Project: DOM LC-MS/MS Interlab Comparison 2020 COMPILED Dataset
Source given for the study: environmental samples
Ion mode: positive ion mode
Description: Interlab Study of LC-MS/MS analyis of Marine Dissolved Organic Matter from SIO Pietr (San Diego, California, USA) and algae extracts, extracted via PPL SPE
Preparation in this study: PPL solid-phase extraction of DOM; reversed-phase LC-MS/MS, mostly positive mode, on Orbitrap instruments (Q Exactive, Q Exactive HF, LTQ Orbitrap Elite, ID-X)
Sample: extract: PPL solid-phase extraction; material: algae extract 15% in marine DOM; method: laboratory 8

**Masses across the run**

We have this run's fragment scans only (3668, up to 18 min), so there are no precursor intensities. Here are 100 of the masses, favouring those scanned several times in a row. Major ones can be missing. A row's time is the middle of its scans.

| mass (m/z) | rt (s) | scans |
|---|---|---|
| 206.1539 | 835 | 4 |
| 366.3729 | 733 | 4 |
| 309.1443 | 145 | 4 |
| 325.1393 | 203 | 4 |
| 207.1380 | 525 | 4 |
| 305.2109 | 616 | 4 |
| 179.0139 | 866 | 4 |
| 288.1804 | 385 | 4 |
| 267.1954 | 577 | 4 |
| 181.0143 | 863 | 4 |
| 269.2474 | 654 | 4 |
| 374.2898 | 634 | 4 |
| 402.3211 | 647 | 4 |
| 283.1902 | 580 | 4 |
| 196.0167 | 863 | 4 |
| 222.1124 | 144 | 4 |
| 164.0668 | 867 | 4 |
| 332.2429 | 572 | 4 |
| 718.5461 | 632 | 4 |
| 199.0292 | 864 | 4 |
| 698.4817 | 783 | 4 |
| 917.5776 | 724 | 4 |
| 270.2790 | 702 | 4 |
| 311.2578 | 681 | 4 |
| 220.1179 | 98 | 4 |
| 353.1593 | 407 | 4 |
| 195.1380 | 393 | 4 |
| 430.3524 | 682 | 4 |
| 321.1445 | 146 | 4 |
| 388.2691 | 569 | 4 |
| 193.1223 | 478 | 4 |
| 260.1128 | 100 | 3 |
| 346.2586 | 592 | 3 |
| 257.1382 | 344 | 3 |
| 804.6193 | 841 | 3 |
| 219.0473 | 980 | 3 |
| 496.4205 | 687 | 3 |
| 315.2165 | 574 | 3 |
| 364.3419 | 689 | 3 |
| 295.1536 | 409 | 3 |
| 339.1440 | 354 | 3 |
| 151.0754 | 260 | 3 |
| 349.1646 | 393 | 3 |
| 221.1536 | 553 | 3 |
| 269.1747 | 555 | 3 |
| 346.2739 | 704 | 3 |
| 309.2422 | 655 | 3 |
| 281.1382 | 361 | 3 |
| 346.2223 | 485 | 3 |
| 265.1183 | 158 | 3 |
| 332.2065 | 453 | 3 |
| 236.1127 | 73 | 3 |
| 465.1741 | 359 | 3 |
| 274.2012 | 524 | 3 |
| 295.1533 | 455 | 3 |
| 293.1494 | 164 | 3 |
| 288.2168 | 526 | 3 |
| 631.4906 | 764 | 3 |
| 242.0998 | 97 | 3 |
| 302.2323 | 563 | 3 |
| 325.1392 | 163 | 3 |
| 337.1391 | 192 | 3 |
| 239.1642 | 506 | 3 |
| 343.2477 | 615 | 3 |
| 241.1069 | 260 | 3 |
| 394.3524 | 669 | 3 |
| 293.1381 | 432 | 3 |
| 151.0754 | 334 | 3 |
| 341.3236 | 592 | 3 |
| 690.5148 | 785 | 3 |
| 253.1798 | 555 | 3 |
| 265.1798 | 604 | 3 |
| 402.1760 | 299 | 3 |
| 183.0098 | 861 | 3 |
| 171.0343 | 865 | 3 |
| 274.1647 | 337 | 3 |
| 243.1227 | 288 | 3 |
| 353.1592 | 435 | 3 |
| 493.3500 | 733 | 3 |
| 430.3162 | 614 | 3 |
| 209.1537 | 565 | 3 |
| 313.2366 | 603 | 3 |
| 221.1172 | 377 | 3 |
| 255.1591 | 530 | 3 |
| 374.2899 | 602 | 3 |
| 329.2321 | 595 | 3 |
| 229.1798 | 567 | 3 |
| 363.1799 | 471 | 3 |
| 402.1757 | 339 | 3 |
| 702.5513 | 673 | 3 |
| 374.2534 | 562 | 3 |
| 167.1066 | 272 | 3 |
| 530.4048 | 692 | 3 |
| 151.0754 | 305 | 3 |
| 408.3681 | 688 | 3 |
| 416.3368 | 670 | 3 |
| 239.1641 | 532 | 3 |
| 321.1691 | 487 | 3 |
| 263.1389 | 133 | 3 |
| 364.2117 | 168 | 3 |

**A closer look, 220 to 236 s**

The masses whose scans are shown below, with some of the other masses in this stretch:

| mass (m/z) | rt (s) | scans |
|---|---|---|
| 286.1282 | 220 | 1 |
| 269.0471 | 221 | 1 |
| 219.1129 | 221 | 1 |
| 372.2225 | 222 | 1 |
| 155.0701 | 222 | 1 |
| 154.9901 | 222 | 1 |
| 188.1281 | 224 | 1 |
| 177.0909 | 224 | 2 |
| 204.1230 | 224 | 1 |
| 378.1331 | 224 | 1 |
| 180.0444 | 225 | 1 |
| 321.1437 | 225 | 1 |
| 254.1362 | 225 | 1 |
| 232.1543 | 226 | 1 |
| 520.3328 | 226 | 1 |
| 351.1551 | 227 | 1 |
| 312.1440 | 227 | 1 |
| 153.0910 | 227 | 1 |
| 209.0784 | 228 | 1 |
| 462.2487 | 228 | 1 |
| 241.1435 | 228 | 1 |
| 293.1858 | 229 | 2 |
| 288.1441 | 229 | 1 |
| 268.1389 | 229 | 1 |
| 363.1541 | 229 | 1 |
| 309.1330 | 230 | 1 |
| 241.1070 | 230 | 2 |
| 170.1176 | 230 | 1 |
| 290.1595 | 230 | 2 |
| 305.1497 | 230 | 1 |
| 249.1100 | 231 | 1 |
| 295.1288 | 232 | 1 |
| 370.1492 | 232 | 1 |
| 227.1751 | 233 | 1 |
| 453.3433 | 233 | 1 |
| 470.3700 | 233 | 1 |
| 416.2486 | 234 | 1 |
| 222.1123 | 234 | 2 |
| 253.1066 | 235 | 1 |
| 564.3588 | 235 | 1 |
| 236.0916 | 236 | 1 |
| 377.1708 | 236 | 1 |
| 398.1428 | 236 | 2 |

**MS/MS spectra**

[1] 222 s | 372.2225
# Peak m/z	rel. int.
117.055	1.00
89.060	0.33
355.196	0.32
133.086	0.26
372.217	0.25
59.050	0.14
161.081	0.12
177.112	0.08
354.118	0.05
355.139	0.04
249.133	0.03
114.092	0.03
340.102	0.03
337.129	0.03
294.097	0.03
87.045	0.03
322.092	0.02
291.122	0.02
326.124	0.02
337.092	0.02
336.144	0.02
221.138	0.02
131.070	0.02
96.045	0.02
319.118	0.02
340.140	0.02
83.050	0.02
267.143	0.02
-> [M+NH4]+ of C15H30O9, probably COC(=O)COCCOCCOCCOCCOCCOCCO. Estimated probability 0.71. Class: Carboxylic acids and derivatives.
Structure candidates for C15H30O9 [M+NH4]+, most likely first:
  COC(=O)COCCOCCOCCOCCOCCOCCO, p=0.71
  O=C(O)CCOCCOCCOCCOCCOCCOCCO, p=0.05
  none of these, p=0.24

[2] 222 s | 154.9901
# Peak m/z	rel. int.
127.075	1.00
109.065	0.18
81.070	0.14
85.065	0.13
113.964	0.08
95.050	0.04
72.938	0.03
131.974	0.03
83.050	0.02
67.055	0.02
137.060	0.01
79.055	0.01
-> Reads as iron adduct ion (FeC4H7N2O+). This scan alone may not settle the call. Estimated probability 0.87.

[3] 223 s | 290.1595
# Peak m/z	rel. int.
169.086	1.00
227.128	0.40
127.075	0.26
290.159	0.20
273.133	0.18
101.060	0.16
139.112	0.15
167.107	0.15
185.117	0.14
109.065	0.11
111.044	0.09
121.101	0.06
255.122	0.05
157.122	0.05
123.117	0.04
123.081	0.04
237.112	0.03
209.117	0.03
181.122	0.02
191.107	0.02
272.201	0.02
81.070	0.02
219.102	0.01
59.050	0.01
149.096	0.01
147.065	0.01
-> Ion formula C13H24NO6+; adduct and structure open. Estimated probability 0.99.

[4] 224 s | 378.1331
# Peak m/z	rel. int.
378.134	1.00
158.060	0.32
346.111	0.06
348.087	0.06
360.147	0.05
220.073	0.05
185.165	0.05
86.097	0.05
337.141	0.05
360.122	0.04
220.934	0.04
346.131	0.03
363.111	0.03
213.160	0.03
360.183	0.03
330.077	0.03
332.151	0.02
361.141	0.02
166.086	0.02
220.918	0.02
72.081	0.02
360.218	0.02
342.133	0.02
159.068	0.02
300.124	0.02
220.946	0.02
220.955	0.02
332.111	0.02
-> Ion C22H20NO5+, likely [M+H]+ of C22H19NO5; structure open. Estimated probability 0.79.

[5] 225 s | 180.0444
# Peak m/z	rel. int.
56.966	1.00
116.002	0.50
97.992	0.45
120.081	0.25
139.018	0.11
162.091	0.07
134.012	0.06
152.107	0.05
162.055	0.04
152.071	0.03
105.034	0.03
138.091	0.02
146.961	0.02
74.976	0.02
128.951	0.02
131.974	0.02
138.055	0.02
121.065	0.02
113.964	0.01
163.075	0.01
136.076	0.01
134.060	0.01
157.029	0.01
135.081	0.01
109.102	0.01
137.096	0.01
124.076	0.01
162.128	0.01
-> Reads as calcium adduct ion (CaC6H10N3O+). Estimated probability 0.77.

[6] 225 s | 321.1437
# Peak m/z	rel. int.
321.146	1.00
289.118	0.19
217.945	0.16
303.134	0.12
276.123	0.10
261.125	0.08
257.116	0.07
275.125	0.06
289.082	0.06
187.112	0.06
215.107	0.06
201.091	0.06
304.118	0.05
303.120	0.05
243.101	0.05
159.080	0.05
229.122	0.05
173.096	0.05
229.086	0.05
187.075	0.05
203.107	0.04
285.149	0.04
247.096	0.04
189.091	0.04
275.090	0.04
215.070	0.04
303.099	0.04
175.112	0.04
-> Tentative composition C16H21N2O5+. This scan alone may not settle the call. Estimated probability 0.87.

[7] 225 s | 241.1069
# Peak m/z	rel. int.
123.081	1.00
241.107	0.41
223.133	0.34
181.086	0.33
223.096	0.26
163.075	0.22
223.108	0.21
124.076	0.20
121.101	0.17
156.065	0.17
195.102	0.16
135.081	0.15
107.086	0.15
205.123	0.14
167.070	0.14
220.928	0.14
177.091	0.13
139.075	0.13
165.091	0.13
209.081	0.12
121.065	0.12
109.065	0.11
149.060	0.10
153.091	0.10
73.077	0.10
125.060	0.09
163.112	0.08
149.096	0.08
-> Ion C12H17O5+, likely [M+H]+ of C12H16O5; structure open. Estimated probability 0.80.

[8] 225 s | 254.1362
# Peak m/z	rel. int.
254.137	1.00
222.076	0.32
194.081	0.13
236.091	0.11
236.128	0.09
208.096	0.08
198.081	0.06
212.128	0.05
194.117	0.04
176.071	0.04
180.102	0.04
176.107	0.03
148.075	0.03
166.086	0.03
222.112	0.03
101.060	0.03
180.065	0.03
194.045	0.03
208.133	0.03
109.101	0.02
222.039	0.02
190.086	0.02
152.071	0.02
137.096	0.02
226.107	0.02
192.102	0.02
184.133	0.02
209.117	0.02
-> Ion formula C11H21NNaO4+; adduct and structure open. This ion alone may not settle the call.

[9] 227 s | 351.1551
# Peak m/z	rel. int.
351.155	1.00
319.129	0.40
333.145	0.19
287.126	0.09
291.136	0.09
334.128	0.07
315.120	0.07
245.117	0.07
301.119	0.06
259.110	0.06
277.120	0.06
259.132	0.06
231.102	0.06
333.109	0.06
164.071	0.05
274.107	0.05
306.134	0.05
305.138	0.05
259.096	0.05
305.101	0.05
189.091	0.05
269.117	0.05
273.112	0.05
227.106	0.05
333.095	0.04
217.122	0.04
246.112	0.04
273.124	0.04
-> Tentative composition C17H23N2O6+. Estimated probability 0.75.

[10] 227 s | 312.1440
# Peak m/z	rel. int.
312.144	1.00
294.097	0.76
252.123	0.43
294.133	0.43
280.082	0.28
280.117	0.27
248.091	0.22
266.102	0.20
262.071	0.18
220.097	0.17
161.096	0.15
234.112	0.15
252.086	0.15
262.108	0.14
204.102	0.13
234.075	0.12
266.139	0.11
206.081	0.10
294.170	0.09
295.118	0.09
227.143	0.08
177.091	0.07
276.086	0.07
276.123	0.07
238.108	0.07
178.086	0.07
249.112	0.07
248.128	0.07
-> Ion formula C15H22NO6+; adduct and structure open. This ion alone may not settle the call.

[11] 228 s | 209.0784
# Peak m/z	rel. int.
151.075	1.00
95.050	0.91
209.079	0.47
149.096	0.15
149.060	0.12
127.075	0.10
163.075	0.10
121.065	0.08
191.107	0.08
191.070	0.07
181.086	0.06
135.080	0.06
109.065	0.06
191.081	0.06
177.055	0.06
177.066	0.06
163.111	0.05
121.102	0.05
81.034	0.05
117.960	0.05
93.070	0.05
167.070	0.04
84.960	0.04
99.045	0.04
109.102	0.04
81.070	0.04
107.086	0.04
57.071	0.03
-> Tentative composition C9H14NaO4+. Estimated probability 0.59.

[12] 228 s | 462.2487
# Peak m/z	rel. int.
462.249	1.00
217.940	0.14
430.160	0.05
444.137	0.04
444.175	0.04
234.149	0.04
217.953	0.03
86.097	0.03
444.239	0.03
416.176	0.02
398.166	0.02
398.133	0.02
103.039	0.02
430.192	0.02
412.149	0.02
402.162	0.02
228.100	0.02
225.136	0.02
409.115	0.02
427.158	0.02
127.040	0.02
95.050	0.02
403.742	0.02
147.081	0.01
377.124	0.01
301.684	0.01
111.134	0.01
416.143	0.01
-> Losses from the precursor: H2O to 444.239. Small ions: 127.040 C6H7O3+, 103.039 C4H7O3+, 95.050 C6H7O+, 86.097 C5H12N+. Possible markers: 86.097 (leucine or isoleucine immonium).

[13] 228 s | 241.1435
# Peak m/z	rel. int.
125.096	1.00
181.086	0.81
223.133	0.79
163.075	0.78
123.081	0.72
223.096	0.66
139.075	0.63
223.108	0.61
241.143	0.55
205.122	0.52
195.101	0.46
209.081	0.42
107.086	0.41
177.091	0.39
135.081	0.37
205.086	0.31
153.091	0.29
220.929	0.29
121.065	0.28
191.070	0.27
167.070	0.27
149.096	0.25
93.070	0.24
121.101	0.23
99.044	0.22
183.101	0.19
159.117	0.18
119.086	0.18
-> Ion C13H21O4+, likely [M+H]+ of C13H20O4; structure open. Estimated probability 0.94.

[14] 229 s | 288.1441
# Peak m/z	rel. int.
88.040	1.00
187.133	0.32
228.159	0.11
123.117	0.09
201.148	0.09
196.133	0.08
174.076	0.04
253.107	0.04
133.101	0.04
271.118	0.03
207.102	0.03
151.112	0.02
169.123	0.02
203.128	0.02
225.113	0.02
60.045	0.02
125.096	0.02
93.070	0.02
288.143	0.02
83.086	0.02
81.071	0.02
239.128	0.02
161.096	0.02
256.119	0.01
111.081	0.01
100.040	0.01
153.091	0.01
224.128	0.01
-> Ion formula C13H22NO6+; adduct and structure open. Estimated probability 0.97.

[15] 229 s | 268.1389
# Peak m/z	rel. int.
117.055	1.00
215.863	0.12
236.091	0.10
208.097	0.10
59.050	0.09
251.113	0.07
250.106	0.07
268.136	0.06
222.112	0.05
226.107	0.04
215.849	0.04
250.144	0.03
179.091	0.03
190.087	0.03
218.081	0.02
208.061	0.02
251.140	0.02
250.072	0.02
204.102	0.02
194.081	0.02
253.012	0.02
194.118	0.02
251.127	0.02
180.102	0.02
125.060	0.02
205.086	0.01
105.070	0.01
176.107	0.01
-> Ion C10H22NO7+, likely [M+NH4]+ of C10H18O7; structure open. Estimated probability 0.96. Class: Carboxylic acids and derivatives.

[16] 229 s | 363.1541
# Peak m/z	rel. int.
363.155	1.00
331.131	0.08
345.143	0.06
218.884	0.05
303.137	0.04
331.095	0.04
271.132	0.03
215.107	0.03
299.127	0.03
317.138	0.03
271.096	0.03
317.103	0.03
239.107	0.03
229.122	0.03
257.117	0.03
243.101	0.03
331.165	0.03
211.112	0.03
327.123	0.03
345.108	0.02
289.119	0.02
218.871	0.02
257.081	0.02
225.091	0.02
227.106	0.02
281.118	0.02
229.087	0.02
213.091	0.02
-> Tentative composition C18H23N2O6+. This scan alone may not settle the call. Estimated probability 0.77.

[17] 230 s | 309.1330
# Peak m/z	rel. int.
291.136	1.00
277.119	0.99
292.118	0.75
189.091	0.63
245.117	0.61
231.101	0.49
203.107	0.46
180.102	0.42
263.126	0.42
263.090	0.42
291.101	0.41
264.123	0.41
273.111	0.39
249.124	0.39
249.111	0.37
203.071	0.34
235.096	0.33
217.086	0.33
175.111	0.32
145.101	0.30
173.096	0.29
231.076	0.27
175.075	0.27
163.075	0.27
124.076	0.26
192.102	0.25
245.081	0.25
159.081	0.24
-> Ion C16H21O6+, likely [M+H]+ of C16H20O6; structure open.

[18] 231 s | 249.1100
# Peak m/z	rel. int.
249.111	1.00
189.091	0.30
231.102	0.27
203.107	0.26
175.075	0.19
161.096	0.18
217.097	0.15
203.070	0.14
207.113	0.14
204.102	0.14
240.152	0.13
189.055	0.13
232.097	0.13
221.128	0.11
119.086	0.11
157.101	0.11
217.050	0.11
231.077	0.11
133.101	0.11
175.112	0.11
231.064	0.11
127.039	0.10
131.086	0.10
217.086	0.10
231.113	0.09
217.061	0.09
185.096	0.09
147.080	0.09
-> Small ions: 147.080 C10H11O+, 133.101 C10H13+, 127.039 C6H7O3+, 119.086 C9H11+.

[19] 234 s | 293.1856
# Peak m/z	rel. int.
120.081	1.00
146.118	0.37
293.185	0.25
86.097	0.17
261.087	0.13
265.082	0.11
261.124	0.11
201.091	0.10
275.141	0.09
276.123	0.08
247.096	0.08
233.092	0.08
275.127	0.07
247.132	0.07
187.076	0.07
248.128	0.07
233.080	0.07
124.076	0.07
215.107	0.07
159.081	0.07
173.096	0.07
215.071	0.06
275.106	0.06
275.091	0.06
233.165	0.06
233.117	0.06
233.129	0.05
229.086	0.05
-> [M+H]+ of C16H24N2O3; a weak lead is COC(=O)C(CC(C)C)NC(=O)C(N)Cc1ccccc1 or something close to it. Estimated probability 0.51. Class: Carboxylic acids and derivatives.
Structure candidates for C16H24N2O3 [M+H]+, most likely first:
  COC(=O)C(CC(C)C)NC(=O)C(N)Cc1ccccc1, p=0.18
  none of these, p=0.82

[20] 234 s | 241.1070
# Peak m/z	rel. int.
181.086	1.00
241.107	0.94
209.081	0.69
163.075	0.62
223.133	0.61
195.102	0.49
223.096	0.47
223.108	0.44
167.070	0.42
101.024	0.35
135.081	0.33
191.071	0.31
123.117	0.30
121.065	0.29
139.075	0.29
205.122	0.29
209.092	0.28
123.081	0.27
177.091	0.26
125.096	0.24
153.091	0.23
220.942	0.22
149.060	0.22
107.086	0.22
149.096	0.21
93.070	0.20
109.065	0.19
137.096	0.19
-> Ion C12H17O5+, likely [M+H]+ of C12H16O5; structure open. Estimated probability 0.85.

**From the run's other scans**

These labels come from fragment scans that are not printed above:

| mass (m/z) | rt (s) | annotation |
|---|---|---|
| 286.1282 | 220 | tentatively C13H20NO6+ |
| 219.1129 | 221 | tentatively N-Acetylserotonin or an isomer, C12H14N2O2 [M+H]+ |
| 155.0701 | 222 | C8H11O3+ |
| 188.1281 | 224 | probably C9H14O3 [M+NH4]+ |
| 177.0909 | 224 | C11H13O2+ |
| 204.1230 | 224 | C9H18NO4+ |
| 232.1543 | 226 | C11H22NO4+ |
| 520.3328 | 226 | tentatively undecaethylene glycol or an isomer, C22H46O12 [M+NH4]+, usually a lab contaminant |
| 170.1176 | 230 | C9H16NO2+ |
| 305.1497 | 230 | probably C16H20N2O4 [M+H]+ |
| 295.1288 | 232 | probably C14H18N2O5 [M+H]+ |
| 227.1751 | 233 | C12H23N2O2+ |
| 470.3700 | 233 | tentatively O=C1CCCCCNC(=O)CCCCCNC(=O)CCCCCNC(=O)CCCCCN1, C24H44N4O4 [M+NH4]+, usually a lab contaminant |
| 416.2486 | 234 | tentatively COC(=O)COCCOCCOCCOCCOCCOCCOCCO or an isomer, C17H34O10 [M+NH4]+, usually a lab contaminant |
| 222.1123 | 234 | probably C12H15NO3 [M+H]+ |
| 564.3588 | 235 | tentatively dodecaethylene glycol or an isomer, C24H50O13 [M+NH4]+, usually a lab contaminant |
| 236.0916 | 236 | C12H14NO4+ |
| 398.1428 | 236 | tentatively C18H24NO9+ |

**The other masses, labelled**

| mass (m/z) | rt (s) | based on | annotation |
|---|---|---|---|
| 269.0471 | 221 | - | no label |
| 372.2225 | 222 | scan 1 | likely COC(=O)COCCOCCOCCOCCOCCOCCO, C15H30O9 [M+NH4]+, usually a lab contaminant |
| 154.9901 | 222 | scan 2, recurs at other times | probably an iron adduct ion (perhaps background, or a peak's tail) |
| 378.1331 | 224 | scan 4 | probably C22H19NO5 [M+H]+ |
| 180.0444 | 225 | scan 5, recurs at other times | probably a calcium adduct ion (perhaps background, or a peak's tail) |
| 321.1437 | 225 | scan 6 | tentatively C16H21N2O5+ |
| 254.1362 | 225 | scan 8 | probably C11H21NNaO4+ |
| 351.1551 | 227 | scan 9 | tentatively C17H23N2O6+ |
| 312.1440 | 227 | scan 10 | probably C15H22NO6+ |
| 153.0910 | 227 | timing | probably [M+H-H2O]+ of the molecule that gives 188.1281 (C9H14O3) |
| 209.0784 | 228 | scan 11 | tentatively C9H14NaO4+ |
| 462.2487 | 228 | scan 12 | no label |
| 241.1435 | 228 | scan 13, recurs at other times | probably C13H20O4 [M+H]+ (perhaps background, or a peak's tail) |
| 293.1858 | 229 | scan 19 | tentatively COC(=O)C(CC(C)C)NC(=O)C(N)Cc1ccccc1 or an isomer, C16H24N2O3 [M+H]+ |
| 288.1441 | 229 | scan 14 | C13H22NO6+ |
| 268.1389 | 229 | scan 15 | probably C10H18O7 [M+NH4]+ |
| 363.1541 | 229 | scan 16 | tentatively C18H23N2O6+ |
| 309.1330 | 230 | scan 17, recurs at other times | probably C16H20O6 [M+H]+ (perhaps background, or a peak's tail) |
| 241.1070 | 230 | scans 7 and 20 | probably C12H16O5 [M+H]+ |
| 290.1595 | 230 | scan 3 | C13H24NO6+ |
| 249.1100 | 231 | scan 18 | no label |
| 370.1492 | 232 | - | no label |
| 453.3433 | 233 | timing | probably [M+H]+ of the molecule that gives 470.3700 (tentatively O=C1CCCCCNC(=O)CCCCCNC(=O)CCCCCNC(=O)CCCCCN1), usually a lab contaminant |
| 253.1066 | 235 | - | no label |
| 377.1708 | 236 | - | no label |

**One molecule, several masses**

- At 224 s, 2 masses probably come from one molecule, C9H14O3: 188.1281 [M+NH4]+ and 153.0910 [M+H-H2O]+.
- At 233 s, 2 masses probably come from one molecule, tentatively O=C1CCCCCNC(=O)CCCCCNC(=O)CCCCCNC(=O)CCCCCN1 (C24H44N4O4), usually a lab contaminant: 470.3700 [M+NH4]+ and 453.3433 [M+H]+.